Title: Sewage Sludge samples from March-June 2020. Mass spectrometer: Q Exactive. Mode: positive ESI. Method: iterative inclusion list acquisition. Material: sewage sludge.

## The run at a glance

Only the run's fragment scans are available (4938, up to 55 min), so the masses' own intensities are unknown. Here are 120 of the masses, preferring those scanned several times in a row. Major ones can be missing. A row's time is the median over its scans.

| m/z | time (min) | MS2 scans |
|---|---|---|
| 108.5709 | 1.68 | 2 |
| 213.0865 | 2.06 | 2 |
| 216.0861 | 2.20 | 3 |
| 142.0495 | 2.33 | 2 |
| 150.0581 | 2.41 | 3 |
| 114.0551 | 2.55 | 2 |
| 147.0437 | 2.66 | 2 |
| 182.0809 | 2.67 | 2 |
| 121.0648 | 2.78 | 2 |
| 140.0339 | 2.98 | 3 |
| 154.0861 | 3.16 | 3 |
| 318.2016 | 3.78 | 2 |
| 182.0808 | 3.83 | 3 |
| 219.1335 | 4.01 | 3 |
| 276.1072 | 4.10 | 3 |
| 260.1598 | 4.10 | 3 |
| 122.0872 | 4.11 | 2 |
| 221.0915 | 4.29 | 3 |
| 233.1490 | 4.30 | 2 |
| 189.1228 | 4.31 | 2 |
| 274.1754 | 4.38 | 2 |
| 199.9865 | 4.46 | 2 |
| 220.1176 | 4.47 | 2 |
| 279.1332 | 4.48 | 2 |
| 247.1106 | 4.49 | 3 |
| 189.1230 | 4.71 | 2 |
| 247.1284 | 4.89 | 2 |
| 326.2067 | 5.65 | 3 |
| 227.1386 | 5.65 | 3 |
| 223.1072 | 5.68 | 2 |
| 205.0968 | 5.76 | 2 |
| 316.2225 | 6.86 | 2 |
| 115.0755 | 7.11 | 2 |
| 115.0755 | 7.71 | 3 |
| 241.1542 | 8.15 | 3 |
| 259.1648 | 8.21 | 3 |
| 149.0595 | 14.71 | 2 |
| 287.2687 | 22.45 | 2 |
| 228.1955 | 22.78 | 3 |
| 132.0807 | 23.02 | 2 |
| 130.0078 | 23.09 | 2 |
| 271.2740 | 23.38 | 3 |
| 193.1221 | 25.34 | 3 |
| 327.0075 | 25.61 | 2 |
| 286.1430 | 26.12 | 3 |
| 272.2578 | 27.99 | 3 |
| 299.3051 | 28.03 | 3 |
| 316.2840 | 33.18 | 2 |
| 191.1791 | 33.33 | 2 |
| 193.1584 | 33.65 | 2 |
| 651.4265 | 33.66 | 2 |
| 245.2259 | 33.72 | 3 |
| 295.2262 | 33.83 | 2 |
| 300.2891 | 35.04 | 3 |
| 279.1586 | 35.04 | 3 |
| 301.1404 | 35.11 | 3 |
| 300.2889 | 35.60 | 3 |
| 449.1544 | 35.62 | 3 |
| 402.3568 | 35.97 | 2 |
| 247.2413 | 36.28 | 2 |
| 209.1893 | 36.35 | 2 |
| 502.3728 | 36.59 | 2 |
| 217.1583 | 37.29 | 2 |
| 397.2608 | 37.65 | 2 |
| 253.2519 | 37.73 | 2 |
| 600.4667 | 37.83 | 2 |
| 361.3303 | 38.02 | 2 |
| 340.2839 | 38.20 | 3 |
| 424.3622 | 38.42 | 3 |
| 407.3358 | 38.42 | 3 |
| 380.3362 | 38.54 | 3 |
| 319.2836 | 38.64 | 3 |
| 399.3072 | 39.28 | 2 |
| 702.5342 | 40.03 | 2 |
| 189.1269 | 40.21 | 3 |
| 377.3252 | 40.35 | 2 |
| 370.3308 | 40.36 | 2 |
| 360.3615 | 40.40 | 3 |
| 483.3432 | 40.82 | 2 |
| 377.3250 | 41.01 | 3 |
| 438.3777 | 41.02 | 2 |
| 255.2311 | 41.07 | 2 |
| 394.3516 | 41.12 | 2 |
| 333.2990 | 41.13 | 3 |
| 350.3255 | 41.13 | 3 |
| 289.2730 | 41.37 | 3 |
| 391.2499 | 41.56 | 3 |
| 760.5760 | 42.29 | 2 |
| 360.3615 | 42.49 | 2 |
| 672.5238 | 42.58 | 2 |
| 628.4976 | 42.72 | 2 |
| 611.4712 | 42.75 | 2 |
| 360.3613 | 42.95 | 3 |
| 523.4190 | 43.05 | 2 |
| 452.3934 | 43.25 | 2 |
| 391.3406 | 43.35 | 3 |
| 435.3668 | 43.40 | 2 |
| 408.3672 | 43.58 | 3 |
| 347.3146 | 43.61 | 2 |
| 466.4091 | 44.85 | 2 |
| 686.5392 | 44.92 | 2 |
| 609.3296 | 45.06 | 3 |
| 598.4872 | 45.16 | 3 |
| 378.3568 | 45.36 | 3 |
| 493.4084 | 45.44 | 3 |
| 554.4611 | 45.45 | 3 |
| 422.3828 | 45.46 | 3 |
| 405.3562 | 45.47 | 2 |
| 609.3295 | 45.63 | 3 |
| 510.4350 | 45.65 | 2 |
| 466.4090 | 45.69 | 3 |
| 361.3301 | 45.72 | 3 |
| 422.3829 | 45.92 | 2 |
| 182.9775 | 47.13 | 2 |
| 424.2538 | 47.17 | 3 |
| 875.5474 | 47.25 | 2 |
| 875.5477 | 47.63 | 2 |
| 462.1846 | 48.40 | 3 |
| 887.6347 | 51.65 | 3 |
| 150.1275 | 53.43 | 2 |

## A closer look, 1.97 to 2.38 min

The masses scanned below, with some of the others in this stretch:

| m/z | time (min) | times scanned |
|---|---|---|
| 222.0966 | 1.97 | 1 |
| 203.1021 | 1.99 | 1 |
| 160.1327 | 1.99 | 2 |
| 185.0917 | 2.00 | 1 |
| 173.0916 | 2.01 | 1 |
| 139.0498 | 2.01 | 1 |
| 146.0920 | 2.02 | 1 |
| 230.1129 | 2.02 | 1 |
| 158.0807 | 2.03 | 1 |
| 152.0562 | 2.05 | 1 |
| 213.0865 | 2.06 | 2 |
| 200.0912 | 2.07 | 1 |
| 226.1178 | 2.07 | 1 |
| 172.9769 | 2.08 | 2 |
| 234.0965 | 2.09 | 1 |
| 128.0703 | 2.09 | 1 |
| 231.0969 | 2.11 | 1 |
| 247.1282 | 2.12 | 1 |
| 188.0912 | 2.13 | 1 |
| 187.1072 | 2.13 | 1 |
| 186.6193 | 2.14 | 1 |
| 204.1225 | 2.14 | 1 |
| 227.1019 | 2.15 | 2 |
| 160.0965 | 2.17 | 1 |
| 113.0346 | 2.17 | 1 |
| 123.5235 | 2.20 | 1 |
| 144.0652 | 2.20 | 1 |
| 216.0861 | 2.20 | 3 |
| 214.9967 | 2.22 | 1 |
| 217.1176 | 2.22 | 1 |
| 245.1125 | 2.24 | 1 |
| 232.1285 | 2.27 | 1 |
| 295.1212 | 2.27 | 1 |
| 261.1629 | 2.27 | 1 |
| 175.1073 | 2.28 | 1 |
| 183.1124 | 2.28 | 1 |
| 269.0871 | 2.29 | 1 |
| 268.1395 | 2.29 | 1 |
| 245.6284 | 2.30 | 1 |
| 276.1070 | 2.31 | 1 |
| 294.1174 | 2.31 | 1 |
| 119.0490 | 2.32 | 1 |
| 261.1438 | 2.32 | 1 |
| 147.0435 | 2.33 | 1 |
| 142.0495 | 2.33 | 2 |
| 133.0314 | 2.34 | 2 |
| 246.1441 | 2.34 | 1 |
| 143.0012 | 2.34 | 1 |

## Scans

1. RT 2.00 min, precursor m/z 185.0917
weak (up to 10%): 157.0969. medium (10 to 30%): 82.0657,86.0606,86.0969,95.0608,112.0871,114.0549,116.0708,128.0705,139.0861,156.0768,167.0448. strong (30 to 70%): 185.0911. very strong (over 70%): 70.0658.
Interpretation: The ion is C8H13N2O3+. (p = 0.96). Class: Carboxylic acids and derivatives.
Assigned peaks:
- 185.0911: precursor
- 157.0969: C7H13N2O2+
- 139.0861: C7H11N2O+
- 128.0705: C6H10NO2+
- 116.0708: C5H10NO2+
- 114.0549: C5H8NO2+
- 95.0608: C5H7N2+
- 86.0969: C5H12N+
- 86.0606: C4H8NO+
- 82.0657: C5H8N+
- 70.0658: C4H8N+
Possible structures for C8H12N2O3 [M+H]+ (probability):
- C=NCC(=O)N1CCCC1C(=O)O (in silico) (0.16)
- other (0.84)

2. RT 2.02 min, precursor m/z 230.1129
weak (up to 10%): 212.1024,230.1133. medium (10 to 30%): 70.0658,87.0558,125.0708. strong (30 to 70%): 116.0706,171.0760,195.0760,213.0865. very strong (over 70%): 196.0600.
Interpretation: The ion is C9H16N3O4+. (p = 1.00). Class: Carboxylic acids and derivatives.
Assigned peaks:
- 230.1133: precursor
- 213.0865: C9H13N2O4+
- 195.0760: C9H11N2O3+
- 171.0760: C7H11N2O3+
- 125.0708: C6H9N2O+
- 116.0706: C5H10NO2+
- 87.0558: C3H7N2O+
- 70.0658: C4H8N+

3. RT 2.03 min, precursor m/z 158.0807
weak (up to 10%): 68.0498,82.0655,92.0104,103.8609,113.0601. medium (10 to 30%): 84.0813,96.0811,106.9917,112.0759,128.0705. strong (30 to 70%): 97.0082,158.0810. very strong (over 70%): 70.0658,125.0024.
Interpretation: Likely N-acetylproline, CC(=O)N1CCCC1C(=O)O (C7H11NO3, [M+H]+).

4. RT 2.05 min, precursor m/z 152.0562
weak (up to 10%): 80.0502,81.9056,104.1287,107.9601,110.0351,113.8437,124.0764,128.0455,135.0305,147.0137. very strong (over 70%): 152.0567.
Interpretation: The ion is C5H6N5O+.

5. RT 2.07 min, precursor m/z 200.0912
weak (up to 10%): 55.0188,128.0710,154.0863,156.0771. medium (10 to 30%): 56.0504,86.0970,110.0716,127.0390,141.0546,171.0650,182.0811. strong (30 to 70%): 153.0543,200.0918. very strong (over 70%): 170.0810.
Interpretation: The ion is C9H14NO4+. (p = 0.98).
Assigned peaks:
- 200.0918: precursor
- 182.0811: C9H12NO3+
- 171.0650: C8H11O4+
- 170.0810: C8H12NO3+
- 154.0863: C8H12NO2+
- 153.0543: C8H9O3+
- 141.0546: C7H9O3+
- 128.0710: C6H10NO2+
- 127.0390: C6H7O3+
- 86.0970: C5H12N+
- 56.0504: C3H6N+
- 55.0188: C3H3O+

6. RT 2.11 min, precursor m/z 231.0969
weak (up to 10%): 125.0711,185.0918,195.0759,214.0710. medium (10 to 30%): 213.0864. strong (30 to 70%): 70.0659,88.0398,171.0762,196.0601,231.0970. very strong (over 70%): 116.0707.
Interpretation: [M+H]+ of C9H14N2O5; probably Aspartyl-proline, NC(CC(=O)O)C(=O)N1CCCC1C(=O)O or a near isomer. (p = 0.71).
Assigned peaks:
- 231.0970: precursor
- 214.0710: C9H12NO5+
- 196.0601: C9H10NO4+
- 195.0759: C9H11N2O3+
- 185.0918: C8H13N2O3+
- 171.0762: C7H11N2O3+
- 125.0711: C6H9N2O+
- 116.0707: C5H10NO2+
- 88.0398: C3H6NO2+
- 70.0659: C4H8N+

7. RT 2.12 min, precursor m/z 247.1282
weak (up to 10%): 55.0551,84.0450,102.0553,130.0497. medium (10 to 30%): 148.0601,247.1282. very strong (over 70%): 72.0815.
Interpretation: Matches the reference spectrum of Val-Glu. Formula C10H18N2O5, ion [M+H]+, structure CC(C)C(N)C(=O)NC(CCC(=O)O)C(=O)O.
Assigned peaks:
- 247.1282: precursor
- 148.0601: C5H10NO4+ from *NC(CCC(=O)O)C(=O)O
- 130.0497: C5H8NO3+
- 102.0553: C4H8NO2+
- 84.0450: C4H6NO+
- 72.0815: C4H10N+ valine immonium
- 55.0551: C4H7+

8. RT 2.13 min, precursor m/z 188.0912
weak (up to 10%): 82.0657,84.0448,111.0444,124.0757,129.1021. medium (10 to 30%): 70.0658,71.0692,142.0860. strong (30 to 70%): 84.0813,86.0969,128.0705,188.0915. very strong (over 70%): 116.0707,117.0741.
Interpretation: Ion C8H14NO4+, likely [M+H]+ of C8H13NO4; structure open. (p = 0.93).
Assigned peaks:
- 188.0915: precursor
- 142.0860: C7H12NO2+
- 128.0705: C6H10NO2+
- 124.0757: C7H10NO+
- 116.0707: C5H10NO2+
- 111.0444: C6H7O2+
- 86.0969: C5H12N+
- 84.0813: C5H10N+
- 82.0657: C5H8N+
- 70.0658: C4H8N+
Possible structures for C8H13NO4 [M+H]+ (probability):
- 1-(2-carboxyethyl)pyrrolidine-2-carboxylic acid, O=C(O)CCN1CCCC1C(=O)O (0.45)
- 6-(carboxymethyl)piperidine-2-carboxylic acid, O=C(O)CC1CCCC(C(=O)O)N1 (0.03)
- other (0.52)

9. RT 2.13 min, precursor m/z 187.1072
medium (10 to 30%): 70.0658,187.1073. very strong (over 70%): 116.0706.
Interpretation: [M+H]+ of C8H14N2O3; probably Alanyl-proline, CC(N)C(=O)N1CCCC1C(=O)O or a near isomer. (p = 0.74).
Assigned peaks:
- 187.1073: precursor
- 116.0706: C5H10NO2+
- 70.0658: C4H8N+

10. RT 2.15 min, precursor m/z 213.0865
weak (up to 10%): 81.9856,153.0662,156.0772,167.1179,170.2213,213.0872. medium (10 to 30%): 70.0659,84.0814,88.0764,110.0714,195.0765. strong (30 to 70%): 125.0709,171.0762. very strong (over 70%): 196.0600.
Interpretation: Comes out with scan 6, and together they fit one molecule, C9H14N2O5, as [M+H]+ there and [M+H-H2O]+ here. That would make the ion C9H13N2O4+.
Assigned peaks:
- 213.0872: precursor
- 196.0600: C9H10NO4+
- 195.0765: C9H11N2O3+
- 171.0762: C7H11N2O3+
- 153.0662: C7H9N2O2+
- 125.0709: C6H9N2O+
- 88.0764: C4H10NO+
- 84.0814: C5H10N+
- 70.0659: C4H8N+

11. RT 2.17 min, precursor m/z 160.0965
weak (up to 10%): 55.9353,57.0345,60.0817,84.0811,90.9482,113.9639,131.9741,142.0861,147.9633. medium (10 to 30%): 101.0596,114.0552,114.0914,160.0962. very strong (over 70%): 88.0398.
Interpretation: Ion C7H14NO3+, likely [M+H]+ of C7H13NO3; structure open. (p = 0.80).
Assigned peaks:
- 160.0962: precursor
- 142.0861: C7H12NO2+
- 114.0914: C6H12NO+
- 114.0552: C5H8NO2+
- 101.0596: C5H9O2+
- 88.0398: C3H6NO2+
- 84.0811: C5H10N+
- 60.0817: C3H10N+
- 57.0345: C3H5O+

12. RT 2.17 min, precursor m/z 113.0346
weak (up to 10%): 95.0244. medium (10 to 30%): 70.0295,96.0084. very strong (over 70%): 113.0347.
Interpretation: Likely Uracil, O=c1cc[nH]c(=O)[nH]1 (C4H4N2O2, [M+H]+). (p = 0.80).
Assigned peaks:
- 113.0347: precursor
- 96.0084: C4H2NO2+
- 95.0244: C4H3N2O+
- 70.0295: C3H4NO+
Possible structures for C4H4N2O2 [M+H]+ (probability):
- Uracil, O=c1cc[nH]c(=O)[nH]1 (0.80)
- other (0.20)

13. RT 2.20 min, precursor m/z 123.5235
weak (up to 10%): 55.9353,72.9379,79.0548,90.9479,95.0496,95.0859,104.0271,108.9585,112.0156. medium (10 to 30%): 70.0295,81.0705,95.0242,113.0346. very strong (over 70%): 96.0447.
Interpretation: Formula: undetermined. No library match.

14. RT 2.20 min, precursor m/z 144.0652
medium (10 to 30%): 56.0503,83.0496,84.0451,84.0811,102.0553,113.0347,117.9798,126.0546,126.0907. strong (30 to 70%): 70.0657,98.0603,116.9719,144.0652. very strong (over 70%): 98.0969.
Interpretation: The ion is C6H10NO3+.

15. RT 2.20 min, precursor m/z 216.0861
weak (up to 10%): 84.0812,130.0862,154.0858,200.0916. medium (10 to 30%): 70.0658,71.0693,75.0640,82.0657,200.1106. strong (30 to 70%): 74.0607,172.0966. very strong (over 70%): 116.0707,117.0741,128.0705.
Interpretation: Ion C9H14NO5+, likely [M+H]+ of C9H13NO5; structure open. (p = 0.88).
Assigned peaks:
- 172.0966: C8H14NO3+
- 154.0858: C8H12NO2+
- 130.0862: C6H12NO2+
- 128.0705: C6H10NO2+
- 116.0707: C5H10NO2+
- 84.0812: C5H10N+
- 82.0657: C5H8N+
- 74.0607: C3H8NO+
- 70.0658: C4H8N+

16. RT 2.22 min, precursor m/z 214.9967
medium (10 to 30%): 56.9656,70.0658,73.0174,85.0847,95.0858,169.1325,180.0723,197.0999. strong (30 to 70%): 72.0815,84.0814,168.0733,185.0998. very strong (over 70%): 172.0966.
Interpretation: Formula: undetermined. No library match.

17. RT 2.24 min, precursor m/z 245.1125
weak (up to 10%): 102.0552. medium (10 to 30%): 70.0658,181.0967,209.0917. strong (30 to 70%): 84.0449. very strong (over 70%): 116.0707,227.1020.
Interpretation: Tentatively Glu-Pro, NC(CCC(=O)O)C(=O)N1CCCC1C(=O)O or a related isomer (C10H16N2O5, [M+H]+). (p = 0.69).
Assigned peaks:
- 209.0917: C10H13N2O3+
- 181.0967: C9H13N2O2+
- 116.0707: C5H10NO2+
- 102.0552: C4H8NO2+
- 84.0449: C4H6NO+
- 70.0658: C4H8N+

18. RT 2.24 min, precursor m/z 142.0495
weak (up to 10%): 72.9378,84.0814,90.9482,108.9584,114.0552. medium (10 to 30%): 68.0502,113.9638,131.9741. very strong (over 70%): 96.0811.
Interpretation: The ion is C6H8NO3+. Another ion of the same compound would help confirm this.

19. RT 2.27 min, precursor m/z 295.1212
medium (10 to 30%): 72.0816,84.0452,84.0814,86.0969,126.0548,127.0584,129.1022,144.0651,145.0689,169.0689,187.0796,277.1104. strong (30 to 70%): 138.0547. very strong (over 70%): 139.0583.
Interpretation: The ion is C11H20NO8+. The selected precursor is its M+1 isotope peak.

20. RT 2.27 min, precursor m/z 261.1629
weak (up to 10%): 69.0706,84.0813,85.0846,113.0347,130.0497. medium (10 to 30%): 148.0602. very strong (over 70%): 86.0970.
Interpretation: Low-mass fragments fit 86.0970 C5H12N+, 84.0813 C5H10N+. Often a marker: 86.0970 (leucine or isoleucine immonium); isomers are possible. Formula candidates: C12H25N2O2S+, score 0.38. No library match.

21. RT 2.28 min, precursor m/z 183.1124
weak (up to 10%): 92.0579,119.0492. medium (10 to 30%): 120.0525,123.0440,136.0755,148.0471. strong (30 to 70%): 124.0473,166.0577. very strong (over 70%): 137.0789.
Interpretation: Best ion formula, uncertain: C9H15N2O2+. Some main peaks are unassigned, so the spectrum may be mixed.

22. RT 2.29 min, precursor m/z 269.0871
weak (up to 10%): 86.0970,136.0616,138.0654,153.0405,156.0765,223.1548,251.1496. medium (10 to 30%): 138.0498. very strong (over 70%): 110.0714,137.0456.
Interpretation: Likely Inosine, O=c1nc[nH]c2c1ncn2C1OC(CO)C(O)C1O (C10H12N4O5, [M+H]+). (p = 0.84).
Assigned peaks:
- 156.0765: C6H10N3O2+
- 153.0405: C5H5N4O2+
- 137.0456: C5H5N4O+ from *n1cnc2c(=O)nc[nH]c21
- 136.0616: C4H10NO4+
- 110.0714: C5H8N3+
Possible structures for C10H12N4O5 [M+H]+ (probability):
- Inosine, O=c1nc[nH]c2c1ncn2C1OC(CO)C(O)C1O (0.84)
- Allopurinol riboside, OCC1OC(n2ncc3c(O)ncnc32)C(O)C1O (0.07)
- other (0.09)

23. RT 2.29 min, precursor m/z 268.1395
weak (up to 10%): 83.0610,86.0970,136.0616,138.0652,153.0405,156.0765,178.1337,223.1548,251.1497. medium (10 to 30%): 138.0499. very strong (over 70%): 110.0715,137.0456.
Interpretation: Ion C11H18N5O3+, likely [M+H]+ of C11H17N5O3; structure open. This scan alone may not settle the call. (p = 0.82).
Assigned peaks:
- 156.0765: C6H10N3O2+
- 153.0405: C5H5N4O2+
- 137.0456: C5H5N4O+
- 136.0616: C5H6N5+
- 110.0715: C5H8N3+
- 86.0970: C5H12N+

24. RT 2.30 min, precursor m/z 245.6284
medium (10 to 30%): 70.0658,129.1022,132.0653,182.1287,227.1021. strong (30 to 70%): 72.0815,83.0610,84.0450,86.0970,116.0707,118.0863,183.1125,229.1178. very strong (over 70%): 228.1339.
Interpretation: Formula: undetermined. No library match.

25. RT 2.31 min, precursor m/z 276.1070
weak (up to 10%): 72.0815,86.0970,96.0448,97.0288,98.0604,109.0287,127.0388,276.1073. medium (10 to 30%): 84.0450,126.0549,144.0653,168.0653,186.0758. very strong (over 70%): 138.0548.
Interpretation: [M+H-H2O]+ of C11H19NO8; probably N-Acetylmuramic Acid, CC(=O)NC1C(O)OC(CO)C(O)C1OC(C)C(=O)O or a near isomer. (p = 0.82).
Assigned peaks:
- 276.1073: precursor
- 186.0758: C8H12NO4+
- 168.0653: C8H10NO3+
- 144.0653: C6H10NO3+
- 138.0548: C7H8NO2+
- 126.0549: C6H8NO2+
- 109.0287: C6H5O2+
- 98.0604: C5H8NO+
- 96.0448: C5H6NO+
- 84.0450: C4H6NO+
- 72.0815: C4H10N+
Possible structures (probability):
- N-Acetylmuramic Acid, CC(=O)NC1C(O)OC(CO)C(O)C1OC(C)C(=O)O as [M+H-H2O]+ (0.46)
- CC(O)=NC1C2OCC(O2)C(O)C1OC(C)C(=O)O as [M+H]+ (0.13)
- other (0.41)

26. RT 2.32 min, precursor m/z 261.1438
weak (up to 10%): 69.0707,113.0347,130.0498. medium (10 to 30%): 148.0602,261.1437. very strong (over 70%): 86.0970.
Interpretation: [M+H]+ of C11H20N2O5; probably Leu-Glu, CC(C)CC(N)C(=O)NC(CCC(=O)O)C(=O)O or a near isomer. (p = 0.88).
Assigned peaks:
- 261.1437: precursor
- 148.0602: C5H10NO4+
- 130.0498: C5H8NO3+
- 113.0347: C4H5N2O2+
- 86.0970: C5H12N+
- 69.0707: C5H9+

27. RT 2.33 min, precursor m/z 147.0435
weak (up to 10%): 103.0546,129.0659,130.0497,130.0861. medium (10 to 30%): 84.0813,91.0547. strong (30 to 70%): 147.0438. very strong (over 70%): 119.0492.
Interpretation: Precursor loses CO to 119.0492. Low-mass fragments fit 103.0546 C8H7+, 91.0547 C7H7+, 84.0813 C5H10N+. Often a marker: 91.0547 (benzyl or tropylium); isomers are possible. Formula: undetermined. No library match.

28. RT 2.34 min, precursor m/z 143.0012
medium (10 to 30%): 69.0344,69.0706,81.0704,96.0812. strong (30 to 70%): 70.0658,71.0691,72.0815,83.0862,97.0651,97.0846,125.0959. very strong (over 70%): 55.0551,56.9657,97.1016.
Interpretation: Formula: undetermined. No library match.

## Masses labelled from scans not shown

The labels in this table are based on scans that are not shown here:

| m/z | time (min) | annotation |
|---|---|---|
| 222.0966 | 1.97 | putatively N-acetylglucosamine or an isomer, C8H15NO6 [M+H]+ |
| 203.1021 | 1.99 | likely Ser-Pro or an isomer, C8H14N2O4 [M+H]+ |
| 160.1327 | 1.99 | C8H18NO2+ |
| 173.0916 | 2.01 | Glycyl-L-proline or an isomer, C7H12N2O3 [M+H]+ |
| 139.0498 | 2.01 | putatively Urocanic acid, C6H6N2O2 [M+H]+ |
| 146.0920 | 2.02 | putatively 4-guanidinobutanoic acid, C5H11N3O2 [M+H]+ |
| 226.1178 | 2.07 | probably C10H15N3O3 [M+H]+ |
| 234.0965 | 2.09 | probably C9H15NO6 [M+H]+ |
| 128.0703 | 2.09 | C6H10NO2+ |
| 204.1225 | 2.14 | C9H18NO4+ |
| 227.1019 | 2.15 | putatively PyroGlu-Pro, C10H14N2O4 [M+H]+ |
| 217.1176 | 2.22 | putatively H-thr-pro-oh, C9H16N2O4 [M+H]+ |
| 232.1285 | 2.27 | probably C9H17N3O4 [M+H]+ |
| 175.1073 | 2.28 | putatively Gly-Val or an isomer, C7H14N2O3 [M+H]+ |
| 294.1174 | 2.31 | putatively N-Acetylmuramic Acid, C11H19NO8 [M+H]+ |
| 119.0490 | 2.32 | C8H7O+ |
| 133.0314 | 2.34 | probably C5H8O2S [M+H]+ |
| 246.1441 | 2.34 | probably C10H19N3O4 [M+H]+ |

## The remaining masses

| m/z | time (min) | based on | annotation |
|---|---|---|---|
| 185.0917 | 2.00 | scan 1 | C8H13N2O3+ |
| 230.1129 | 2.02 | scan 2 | C9H16N3O4+ |
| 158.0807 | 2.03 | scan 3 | likely N-acetylproline, C7H11NO3 [M+H]+ |
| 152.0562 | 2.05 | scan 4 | probably C5H6N5O+ |
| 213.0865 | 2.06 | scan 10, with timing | probably [M+H-H2O]+ of the molecule that gives 231.0969 (likely Aspartyl-proline or an isomer) |
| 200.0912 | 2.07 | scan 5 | C9H14NO4+ |
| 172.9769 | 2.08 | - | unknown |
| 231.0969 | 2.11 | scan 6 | likely Aspartyl-proline or an isomer, C9H14N2O5 [M+H]+ |
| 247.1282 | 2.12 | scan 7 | putatively Val-Glu, C10H18N2O5 [M+H]+ |
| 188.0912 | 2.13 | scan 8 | probably C8H13NO4 [M+H]+ |
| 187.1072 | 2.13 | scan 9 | likely Alanyl-proline or an isomer, C8H14N2O3 [M+H]+ |
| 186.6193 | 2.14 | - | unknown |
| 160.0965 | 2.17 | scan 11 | probably C7H13NO3 [M+H]+ |
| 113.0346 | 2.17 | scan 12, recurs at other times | likely Uracil, C4H4N2O2 [M+H]+ (perhaps background, or a peak's tail) |
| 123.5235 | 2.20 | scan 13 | unknown |
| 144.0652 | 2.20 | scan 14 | probably C6H10NO3+ |
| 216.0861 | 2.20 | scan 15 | probably C9H13NO5 [M+H]+ |
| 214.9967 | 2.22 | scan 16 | unknown |
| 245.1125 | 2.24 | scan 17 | tentatively Glu-Pro or an isomer, C10H16N2O5 [M+H]+ |
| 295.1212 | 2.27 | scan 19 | perhaps an isotope peak of C11H20NO8+ |
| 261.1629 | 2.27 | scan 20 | unknown |
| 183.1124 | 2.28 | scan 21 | tentatively C9H15N2O2+ (the spectrum may be mixed) |
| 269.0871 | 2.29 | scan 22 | likely Inosine, C10H12N4O5 [M+H]+ |
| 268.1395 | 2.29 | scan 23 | probably C11H17N5O3 [M+H]+ |
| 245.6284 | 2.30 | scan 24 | unknown |
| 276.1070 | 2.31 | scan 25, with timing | probably [M+H-H2O]+ of the molecule that gives 294.1174 (putatively N-Acetylmuramic Acid) |
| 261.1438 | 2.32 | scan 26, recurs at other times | likely Leu-Glu or an isomer, C11H20N2O5 [M+H]+ (perhaps background, or a peak's tail) |
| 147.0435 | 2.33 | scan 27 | unknown |
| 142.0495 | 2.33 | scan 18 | probably C6H8NO3+ |
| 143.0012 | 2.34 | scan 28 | unknown |

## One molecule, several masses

- At 2.11 min, 2 masses probably come from one molecule, likely Aspartyl-proline or an isomer (C9H14N2O5): 231.0969 [M+H]+ and 213.0865 [M+H-H2O]+.
- At 2.31 min, 2 masses probably come from one molecule, putatively N-Acetylmuramic Acid (C11H19NO8): 294.1174 [M+H]+ and 276.1070 [M+H-H2O]+.